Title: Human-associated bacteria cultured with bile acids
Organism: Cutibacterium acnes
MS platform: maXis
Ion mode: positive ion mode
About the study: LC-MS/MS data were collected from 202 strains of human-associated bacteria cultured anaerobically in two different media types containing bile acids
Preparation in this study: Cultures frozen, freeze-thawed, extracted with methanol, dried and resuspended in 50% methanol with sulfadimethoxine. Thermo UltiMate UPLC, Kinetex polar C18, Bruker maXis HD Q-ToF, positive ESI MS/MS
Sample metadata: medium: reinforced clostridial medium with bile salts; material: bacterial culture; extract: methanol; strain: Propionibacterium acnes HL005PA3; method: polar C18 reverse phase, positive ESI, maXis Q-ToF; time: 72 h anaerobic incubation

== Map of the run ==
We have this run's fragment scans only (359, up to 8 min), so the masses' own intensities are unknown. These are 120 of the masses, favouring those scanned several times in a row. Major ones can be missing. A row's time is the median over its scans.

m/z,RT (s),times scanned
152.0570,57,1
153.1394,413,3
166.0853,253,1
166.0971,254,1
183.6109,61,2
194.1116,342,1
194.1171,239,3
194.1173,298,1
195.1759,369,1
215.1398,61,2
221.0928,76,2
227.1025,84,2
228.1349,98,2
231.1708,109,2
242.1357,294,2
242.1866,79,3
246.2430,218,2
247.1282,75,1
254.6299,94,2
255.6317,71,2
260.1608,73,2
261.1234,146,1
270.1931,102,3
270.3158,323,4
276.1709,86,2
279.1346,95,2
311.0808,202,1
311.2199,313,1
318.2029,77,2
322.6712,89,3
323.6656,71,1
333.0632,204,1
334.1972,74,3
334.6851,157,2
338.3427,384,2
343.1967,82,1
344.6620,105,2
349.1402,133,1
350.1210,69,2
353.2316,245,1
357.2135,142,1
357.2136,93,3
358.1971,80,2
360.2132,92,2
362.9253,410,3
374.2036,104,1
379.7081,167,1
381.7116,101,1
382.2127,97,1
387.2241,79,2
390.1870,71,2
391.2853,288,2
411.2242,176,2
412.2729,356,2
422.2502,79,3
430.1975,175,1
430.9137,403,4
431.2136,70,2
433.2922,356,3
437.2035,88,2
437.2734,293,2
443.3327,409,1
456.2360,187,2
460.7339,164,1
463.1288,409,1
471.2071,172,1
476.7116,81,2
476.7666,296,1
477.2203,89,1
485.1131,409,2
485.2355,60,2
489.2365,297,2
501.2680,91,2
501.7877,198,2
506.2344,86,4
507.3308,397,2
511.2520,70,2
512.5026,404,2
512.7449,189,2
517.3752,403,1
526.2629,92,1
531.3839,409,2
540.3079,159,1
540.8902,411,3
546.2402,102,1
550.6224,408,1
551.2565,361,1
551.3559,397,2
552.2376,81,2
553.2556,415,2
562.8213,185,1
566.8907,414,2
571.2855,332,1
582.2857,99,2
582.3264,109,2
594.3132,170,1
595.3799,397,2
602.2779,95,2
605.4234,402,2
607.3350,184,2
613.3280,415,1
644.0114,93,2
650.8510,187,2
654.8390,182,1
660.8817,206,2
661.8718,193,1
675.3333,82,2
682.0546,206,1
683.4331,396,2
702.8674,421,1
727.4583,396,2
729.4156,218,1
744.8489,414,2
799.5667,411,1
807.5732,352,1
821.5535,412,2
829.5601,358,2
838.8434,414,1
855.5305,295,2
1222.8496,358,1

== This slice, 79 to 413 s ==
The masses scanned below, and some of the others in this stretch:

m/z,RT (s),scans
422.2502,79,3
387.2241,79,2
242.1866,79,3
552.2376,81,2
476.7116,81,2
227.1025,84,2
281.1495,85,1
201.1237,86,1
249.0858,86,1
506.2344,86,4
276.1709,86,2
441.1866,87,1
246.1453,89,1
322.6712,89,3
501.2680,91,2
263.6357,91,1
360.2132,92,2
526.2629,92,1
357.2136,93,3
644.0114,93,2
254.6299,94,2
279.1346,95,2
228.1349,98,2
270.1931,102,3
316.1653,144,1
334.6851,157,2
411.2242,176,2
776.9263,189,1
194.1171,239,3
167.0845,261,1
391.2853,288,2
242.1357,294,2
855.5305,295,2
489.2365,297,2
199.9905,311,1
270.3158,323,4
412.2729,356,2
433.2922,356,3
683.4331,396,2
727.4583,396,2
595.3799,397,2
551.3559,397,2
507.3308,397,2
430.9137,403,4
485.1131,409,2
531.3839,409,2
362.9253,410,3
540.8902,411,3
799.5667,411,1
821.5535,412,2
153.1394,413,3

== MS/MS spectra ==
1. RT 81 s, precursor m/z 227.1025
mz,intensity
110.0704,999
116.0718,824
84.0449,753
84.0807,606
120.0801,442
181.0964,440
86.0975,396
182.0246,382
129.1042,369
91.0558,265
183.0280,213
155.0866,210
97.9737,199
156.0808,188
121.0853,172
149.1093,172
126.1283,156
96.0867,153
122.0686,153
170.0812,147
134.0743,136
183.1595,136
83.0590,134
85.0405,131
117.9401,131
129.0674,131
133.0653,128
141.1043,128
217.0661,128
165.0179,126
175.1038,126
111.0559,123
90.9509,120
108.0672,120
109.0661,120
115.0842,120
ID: Ion C10H15N2O4+, likely [M+H]+ of C10H14N2O4; structure open. Much of the strong signal is not assigned to this ion.

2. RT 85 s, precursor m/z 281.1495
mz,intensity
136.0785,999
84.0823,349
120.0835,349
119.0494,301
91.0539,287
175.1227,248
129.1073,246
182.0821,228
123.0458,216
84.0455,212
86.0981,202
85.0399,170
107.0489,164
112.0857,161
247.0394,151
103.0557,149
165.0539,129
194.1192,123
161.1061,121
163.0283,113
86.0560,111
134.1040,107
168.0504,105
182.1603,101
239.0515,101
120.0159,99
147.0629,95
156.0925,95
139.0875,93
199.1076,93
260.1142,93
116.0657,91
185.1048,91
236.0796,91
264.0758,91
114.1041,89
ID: Ion C14H21N2O4+, likely [M+H]+ of C14H20N2O4; structure open. Much of the strong signal is not assigned to this ion.

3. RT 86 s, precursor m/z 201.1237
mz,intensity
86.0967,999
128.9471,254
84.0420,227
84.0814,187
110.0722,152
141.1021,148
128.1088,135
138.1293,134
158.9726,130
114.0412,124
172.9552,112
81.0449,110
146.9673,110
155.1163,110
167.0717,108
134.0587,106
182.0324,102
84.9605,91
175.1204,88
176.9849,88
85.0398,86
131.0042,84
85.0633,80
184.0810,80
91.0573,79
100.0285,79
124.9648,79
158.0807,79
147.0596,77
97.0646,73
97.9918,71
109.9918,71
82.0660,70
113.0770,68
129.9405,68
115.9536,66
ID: Ion C9H17N2O3+, likely [M+H]+ of C9H16N2O3; structure open.

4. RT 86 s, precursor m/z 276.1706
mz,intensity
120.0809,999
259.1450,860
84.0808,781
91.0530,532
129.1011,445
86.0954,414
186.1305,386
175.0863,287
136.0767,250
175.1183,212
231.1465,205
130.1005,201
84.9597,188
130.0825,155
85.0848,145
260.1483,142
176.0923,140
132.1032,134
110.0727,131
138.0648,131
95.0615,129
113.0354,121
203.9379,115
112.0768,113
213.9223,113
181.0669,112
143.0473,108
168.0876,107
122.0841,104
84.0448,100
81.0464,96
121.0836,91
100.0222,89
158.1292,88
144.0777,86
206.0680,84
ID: Best ion formula, uncertain: C15H22N3O2+. This scan alone may not settle the call.

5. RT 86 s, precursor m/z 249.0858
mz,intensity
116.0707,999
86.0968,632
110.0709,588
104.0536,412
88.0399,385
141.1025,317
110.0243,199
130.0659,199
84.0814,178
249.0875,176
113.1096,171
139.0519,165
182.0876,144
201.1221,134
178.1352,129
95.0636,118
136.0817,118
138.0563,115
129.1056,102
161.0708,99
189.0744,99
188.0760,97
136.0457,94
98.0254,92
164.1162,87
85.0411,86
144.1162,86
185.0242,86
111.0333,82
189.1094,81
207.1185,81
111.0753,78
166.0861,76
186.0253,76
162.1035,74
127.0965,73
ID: Appears at about the same time as scan 1, and the two masses fit one molecule, C10H14N2O4, as [M+H]+ there and [M+Na]+ here. So this ion is probably C10H14N2NaO4+.
Candidates for C10H14N2O4 [M+Na]+, with the chance of each: Carbidopa, CC(Cc1ccc(O)c(O)c1)(NN)C(=O)O: 0.28 | Porphobilinogen, NCc1[nH]cc(CCC(=O)O)c1CC(=O)O: 0.08 | other: 0.64
Annotated peaks: 84.0814 C5H10N+ | 86.0968 C5H12N+ | 88.0399 C3H6NO2+ | 110.0243 C5H4NO2+ | 116.0707 C5H10NO2+ | 130.0659 C9H8N+ | 141.1025 C7H13N2O+ | 161.0708 C9H9N2O+ | 166.0861 C9H12NO2+ loss of CH2NNaO2 | 249.0875 precursor

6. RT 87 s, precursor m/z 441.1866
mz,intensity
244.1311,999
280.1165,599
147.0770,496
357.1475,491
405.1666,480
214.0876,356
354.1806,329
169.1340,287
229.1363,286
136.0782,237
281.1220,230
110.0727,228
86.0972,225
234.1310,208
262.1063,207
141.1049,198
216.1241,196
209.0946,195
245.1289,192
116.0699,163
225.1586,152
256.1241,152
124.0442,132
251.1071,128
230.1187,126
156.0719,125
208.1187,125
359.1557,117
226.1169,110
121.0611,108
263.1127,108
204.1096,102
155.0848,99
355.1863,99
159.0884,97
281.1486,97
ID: Ion C20H29N2O9+, likely [M+H]+ of C20H28N2O9; structure open. Estimated probability 0.87. Class: Carboxylic acids and derivatives. This scan alone may not settle the call.
Candidates for C20H28N2O9 [M+H]+, with the chance of each: O=C(CNC(Cc1ccc(O)cc1)C(=O)N1CCCC1C(=O)O)C(O)C(O)C(O)CO (in silico): 0.06 | O=C(O)C1CCCN1C(=O)C(Cc1ccc(O)cc1)NCC1(O)OC(CO)C(O)C1O (in silico): 0.05 | other: 0.89
Annotated peaks: 86.0972 C5H12N+ | 116.0699 C5H10NO2+ | 121.0611 C3H9N2O3+ | 147.0770 C5H11N2O3+ | 155.0848 C12H11+ | 169.1340 C9H17N2O+ | 208.1187 C8H18NO5+ | 216.1241 C10H18NO4+ | 225.1586 C12H21N2O2+ | 230.1187 C14H16NO2+ | 245.1289 C14H17N2O2+ | 251.1071 C17H15O2+ | 262.1063 C14H16NO4+ | 263.1127 C11H19O7+ | 280.1165 C14H18NO5+ | 281.1486 C14H21N2O4+ | 354.1806 C17H26N2O6+• | 359.1557 C16H25NO8+• | 405.1666 C20H25N2O7+ loss of 2 H2O

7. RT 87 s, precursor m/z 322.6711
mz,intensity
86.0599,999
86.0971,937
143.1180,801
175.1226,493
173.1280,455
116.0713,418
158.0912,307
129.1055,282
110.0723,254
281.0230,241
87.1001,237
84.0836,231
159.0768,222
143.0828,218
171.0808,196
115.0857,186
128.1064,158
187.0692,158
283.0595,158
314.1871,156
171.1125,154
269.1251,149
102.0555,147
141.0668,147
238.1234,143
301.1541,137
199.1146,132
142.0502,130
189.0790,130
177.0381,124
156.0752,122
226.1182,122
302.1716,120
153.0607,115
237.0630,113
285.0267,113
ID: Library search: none. Formula: undetermined. Small ions: 116.0713 C5H10NO2+, 115.0857 C5H11N2O+, 102.0555 C4H8NO2+, 86.0971 C5H12N+, 86.0599 C4H8NO+. Commonly read as 86.0971 (leucine or isoleucine immonium), though other structures fit.

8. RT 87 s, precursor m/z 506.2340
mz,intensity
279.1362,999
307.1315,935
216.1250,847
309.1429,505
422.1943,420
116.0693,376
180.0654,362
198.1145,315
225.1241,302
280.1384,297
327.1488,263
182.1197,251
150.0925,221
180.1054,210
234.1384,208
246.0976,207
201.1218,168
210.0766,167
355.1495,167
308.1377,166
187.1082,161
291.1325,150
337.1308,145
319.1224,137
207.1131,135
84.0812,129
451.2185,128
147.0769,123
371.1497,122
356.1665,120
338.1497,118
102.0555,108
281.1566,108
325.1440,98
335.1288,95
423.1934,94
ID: Ion C21H36N3O11+, likely [M+H]+ of C21H35N3O11; structure open. Estimated probability 0.73.
Candidates for C21H35N3O11 [M+H]+, with the chance of each: CC(C)C(NCC(=O)C(O)C(O)C(O)CO)C(=O)NC(CCC(=O)O)C(=O)N1CCCC1C(=O)O (in silico): 0.13 | other: 0.87
Annotated peaks: 84.0812 C5H10N+ | 102.0555 C4H8NO2+ | 147.0769 C5H11N2O3+ | 180.0654 C9H10NO3+ | 187.1082 C8H15N2O3+ | 198.1145 C13H14N2+• | 207.1131 C11H15N2O2+ | 210.0766 C10H12NO4+ | 216.1250 C13H16N2O+• | 225.1241 C11H17N2O3+ | 246.0976 C10H16NO6+ | 279.1362 C19H19O2+ | 309.1429 C15H21N2O5+ | 319.1224 C10H23O11+ | 325.1440 C20H21O4+ | 335.1288 C9H23N2O11+ | 355.1495 C16H23N2O7+ | 356.1665 C12H26N3O9+ | 371.1497 C19H21N3O5+• | 422.1943 C20H28N3O7+ | 451.2185 C20H35O11+ loss of CHN3

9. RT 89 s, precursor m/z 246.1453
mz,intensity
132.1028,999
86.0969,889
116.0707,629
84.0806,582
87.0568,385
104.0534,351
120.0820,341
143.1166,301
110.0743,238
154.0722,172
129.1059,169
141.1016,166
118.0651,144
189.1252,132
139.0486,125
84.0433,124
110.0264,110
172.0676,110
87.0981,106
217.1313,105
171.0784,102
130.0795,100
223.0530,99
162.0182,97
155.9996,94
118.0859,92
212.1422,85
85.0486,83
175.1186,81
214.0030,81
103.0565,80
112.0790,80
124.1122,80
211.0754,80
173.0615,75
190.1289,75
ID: Ion C10H20N3O4+, likely [M+H]+ of C10H19N3O4; structure open. Estimated probability 0.79. Class: Carboxylic acids and derivatives. This scan alone may not settle the call.
Candidates for C10H19N3O4 [M+H]+, with the chance of each: Gly-Gly-Ile, CCC(C)C(NC(=O)CNC(=O)CN)C(=O)O: 0.16 | Gly-Gly-Leu, CC(C)CC(NC(=O)CNC(=O)CN)C(=O)O: 0.07 | Gly-Leu-Gly, CC(C)CC(NC(=O)CN)C(=O)NCC(=O)O: 0.06 | other: 0.71
Annotated peaks: 84.0806 C5H10N+ | 86.0969 C5H12N+ | 116.0707 C5H10NO2+ | 118.0651 C8H8N+ | 118.0859 C5H12NO2+ | 124.1122 C8H14N+ | 132.1028 C6H14NO2+ | 141.1016 C7H13N2O+

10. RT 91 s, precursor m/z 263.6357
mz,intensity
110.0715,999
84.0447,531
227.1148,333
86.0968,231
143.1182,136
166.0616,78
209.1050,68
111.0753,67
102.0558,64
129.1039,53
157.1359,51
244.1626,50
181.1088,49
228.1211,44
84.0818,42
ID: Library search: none. Formula: undetermined.

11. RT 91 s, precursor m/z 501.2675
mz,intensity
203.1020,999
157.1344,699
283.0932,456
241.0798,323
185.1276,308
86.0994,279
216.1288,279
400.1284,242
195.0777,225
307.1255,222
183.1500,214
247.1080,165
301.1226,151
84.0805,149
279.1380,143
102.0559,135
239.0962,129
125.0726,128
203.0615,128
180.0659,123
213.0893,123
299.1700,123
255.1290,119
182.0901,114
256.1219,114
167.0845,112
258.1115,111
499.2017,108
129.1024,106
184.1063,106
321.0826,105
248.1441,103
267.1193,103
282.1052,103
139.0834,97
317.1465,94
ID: Best ion formula, uncertain: C21H37N6O8+. This scan alone may not settle the call. Estimated probability 0.75.
Candidates for C21H36N6O8 [M+H]+, with the chance of each: CC(C)CC(NC(=O)C(C)N)C(=O)NC(CC(N)=O)C(=O)NC(CO)C(=O)N1CCCC1C(=O)O: 0.09 | CCC(C)C(N)C(=O)NC(C)C(=O)NCC(=O)NCC(=O)N1CCCC1C(=O)NC(CO)C(=O)O: 0.06 | other: 0.85
Annotated peaks: 84.0805 C5H10N+ | 129.1024 C6H13N2O+ | 157.1344 C8H17N2O+ | 167.0845 C13H11+ | 180.0659 C9H10NO3+ | 183.1500 C10H19N2O+ | 184.1063 C6H12N6O+• | 185.1276 C9H17N2O2+ | 203.1020 C8H15N2O4+ | 247.1080 C13H15N2O3+ | 248.1441 C18H18N+ | 255.1290 C7H19N4O6+ | 256.1219 C15H16N2O2+• | 258.1115 C15H16NO3+ | 282.1052 C7H16N5O7+ | 283.0932 C12H15N2O6+ | 307.1255 C10H19N4O7+ | 317.1465 C12H21N4O6+

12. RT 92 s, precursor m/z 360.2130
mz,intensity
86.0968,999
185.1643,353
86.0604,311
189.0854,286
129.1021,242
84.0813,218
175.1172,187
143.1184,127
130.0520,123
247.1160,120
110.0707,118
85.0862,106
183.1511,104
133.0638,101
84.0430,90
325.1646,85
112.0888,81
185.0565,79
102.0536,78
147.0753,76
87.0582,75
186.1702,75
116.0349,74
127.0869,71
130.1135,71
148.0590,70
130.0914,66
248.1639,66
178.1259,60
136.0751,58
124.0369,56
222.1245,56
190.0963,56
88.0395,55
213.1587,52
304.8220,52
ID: Best ion formula, uncertain: C16H30N3O6+. Estimated probability 0.86.
Candidates for C16H29N3O6 [M+H]+, with the chance of each: Leu-Val-Glu, CC(C)CC(N)C(=O)NC(C(=O)NC(CCC(=O)O)C(=O)O)C(C)C: 0.15 | Ile-Val-Glu, CCC(C)C(N)C(=O)NC(C(=O)NC(CCC(=O)O)C(=O)O)C(C)C: 0.10 | Val-Ile-Glu, CCC(C)C(NC(=O)C(N)C(C)C)C(=O)NC(CCC(=O)O)C(=O)O: 0.10 | N-(tert-butoxycarbonyl)-isoleucyl-glutamine, CCC(C)C(NC(=O)OC(C)(C)C)C(=O)NC(CCC(N)=O)C(=O)O: 0.07 | other: 0.58
Annotated peaks: 84.0813 C5H10N+ | 86.0604 C4H8NO+ | 86.0968 C5H12N+ | 88.0395 C3H6NO2+ | 110.0707 C5H8N3+ | 116.0349 C4H6NO3+ | 127.0869 C6H11N2O+ | 129.1021 C6H13N2O+ | 130.0520 C8H6N2+• | 133.0638 C7H7N3+• | 136.0751 C8H10NO+ | 143.1184 C7H15N2O+ | 185.0565 C7H9N2O4+ | 185.1643 C10H21N2O+ | 213.1587 C11H21N2O2+ | 248.1639 C15H22NO2+

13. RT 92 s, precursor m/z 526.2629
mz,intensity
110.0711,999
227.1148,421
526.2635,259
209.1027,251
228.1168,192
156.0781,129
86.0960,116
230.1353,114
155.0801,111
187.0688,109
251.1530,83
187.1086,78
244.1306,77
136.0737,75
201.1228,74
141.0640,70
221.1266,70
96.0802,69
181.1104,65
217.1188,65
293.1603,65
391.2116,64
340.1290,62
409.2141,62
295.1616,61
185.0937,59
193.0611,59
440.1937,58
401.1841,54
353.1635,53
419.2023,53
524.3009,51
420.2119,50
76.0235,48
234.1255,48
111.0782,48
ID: Ion C22H36N7O8+, likely [M+H]+ of C22H35N7O8; structure open. Estimated probability 0.90. Class: Polypeptides.
Candidates for C22H35N7O8 [M+H]+, with the chance of each: CC(C)CC(NC(=O)CNC(=O)C(N)CCC(=O)O)C(=O)NC(Cc1cnc[nH]1)C(=O)NC(C)C(=O)O: 0.12 | other: 0.88
Annotated peaks: 86.0960 C5H12N+ | 96.0802 C6H10N+ | 110.0711 C5H8N3+ | 155.0801 C5H9N5O+• | 187.0688 C5H9N5O3+• | 187.1086 C8H15N2O3+ | 193.0611 C9H9N2O3+ | 201.1228 C9H17N2O3+ | 227.1148 C9H15N4O3+ | 230.1353 C7H16N7O2+ | 251.1530 C17H19N2+ | 295.1616 C10H23N4O6+ | 401.1841 C20H25N4O5+ | 419.2023 C19H27N6O5+ | 526.2635 precursor

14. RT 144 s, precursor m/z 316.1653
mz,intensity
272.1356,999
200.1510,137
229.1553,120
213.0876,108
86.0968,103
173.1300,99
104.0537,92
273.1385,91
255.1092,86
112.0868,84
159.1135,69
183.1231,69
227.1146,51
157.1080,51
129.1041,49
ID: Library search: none. Formula: undetermined. Small ions: 157.1080 C6H13N4O+, 86.0968 C5H12N+.

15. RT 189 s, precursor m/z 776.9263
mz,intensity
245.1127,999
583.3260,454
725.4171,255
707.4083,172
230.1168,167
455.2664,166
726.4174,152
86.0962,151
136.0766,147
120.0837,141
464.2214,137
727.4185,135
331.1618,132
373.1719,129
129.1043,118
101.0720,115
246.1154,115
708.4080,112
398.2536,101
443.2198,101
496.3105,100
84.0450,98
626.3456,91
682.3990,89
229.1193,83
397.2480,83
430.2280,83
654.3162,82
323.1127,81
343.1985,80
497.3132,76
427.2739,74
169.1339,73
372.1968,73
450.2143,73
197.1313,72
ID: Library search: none. Formula: undetermined. Small ions: 169.1339 C9H17N2O+, 136.0766 C8H10NO+, 86.0962 C5H12N+, 84.0450 C4H6NO+. Commonly read as 86.0962 (leucine or isoleucine immonium), though other structures fit.

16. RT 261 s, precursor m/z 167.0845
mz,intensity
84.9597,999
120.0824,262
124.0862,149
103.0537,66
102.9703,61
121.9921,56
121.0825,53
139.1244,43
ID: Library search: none. Formula: undetermined. Small ions: 103.0537 C8H7+.

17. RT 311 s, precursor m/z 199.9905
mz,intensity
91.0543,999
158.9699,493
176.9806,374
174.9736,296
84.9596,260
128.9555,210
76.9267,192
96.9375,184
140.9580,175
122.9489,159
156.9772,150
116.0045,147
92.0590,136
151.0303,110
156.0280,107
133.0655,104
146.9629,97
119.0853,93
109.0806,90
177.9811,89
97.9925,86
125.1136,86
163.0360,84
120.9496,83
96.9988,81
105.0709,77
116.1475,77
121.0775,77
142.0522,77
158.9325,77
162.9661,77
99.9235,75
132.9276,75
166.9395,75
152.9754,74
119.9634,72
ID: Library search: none. Formula: undetermined.

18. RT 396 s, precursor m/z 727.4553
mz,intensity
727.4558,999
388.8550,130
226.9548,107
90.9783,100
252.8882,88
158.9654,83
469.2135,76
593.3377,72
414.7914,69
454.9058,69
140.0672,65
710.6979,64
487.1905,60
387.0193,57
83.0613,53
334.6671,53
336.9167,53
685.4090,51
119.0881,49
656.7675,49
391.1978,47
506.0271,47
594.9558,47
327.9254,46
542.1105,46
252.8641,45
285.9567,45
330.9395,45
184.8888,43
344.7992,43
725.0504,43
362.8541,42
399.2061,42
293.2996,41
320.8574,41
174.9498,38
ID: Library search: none. Formula: undetermined. Neutral losses: C3H6 to 685.4090. Small ions: 83.0613 C4H7N2+.

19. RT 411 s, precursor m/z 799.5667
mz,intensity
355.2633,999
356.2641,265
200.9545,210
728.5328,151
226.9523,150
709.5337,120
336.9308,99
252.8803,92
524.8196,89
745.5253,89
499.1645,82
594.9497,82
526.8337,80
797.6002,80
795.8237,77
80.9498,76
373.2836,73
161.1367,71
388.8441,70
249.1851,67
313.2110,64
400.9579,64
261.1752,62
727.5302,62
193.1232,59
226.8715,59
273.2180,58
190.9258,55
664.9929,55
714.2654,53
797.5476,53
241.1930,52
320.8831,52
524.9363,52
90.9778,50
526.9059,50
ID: Best ion formula, uncertain: C48H79O9+. This scan alone may not settle the call. Estimated probability 0.72.
Candidates for C48H78O9 [M+H]+, with the chance of each: CC(CCC(=O)OC1CCC2(C)C(C1)CC(O)C1C2CC(O)C2(C)C(C(C)CCC(=O)O)CCC12)C1CCC2C3C(O)CC4CC(O)CCC4(C)C3CC(O)C12C: 0.14 | other: 0.86
Annotated peaks: 193.1232 C12H17O2+ | 249.1851 C16H25O2+ | 355.2633 C24H35O2+ | 727.5302 C48H71O5+ | 745.5253 C44H73O9+ loss of C4H6

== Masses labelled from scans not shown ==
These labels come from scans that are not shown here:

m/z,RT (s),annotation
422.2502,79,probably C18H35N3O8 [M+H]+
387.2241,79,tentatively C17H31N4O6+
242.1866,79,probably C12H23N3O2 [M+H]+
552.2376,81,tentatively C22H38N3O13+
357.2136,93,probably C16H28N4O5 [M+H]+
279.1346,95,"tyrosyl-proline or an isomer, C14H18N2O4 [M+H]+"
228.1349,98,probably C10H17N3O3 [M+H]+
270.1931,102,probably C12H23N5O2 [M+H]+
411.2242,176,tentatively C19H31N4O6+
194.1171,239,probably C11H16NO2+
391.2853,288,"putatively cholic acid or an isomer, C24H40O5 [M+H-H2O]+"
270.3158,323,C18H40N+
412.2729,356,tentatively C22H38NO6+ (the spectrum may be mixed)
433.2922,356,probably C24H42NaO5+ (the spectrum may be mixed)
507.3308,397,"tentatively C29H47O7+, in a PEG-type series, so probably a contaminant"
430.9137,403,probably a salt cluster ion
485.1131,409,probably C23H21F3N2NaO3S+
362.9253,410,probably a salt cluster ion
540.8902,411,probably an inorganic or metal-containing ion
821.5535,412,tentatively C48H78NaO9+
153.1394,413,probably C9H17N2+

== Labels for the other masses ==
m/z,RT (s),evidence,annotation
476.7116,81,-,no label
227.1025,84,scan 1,probably C10H14N2O4 [M+H]+ (the spectrum may be mixed)
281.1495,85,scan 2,probably C14H20N2O4 [M+H]+ (the spectrum may be mixed)
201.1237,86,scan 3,probably C9H16N2O3 [M+H]+
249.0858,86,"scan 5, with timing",probably [M+Na]+ of the molecule that gives 227.1025 (C10H14N2O4)
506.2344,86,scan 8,probably C21H35N3O11 [M+H]+
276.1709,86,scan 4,tentatively C15H22N3O2+
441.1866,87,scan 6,probably C20H28N2O9 [M+H]+
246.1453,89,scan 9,probably C10H19N3O4 [M+H]+
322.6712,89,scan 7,no label
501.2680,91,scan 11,tentatively C21H37N6O8+
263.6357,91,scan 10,no label
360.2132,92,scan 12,tentatively C16H30N3O6+
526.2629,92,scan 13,probably C22H35N7O8 [M+H]+
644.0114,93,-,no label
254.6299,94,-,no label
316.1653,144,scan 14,no label
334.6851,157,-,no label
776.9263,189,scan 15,no label
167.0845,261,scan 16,no label
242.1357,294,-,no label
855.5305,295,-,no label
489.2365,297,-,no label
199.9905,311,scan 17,no label
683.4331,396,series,"probably a PEG-type polymer or detergent, one of a series with steps of C2H4O"
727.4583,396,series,"probably a PEG-type polymer or detergent, one of a series with steps of C2H4O"
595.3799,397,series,"probably a PEG-type polymer or detergent, one of a series with steps of C2H4O"
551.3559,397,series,"probably a PEG-type polymer or detergent, one of a series with steps of C2H4O"
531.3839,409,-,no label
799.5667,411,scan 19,tentatively C48H79O9+

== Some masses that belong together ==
- At 84 s, 2 masses probably come from one molecule, C10H14N2O4: 227.1025 [M+H]+ and 249.0858 [M+Na]+.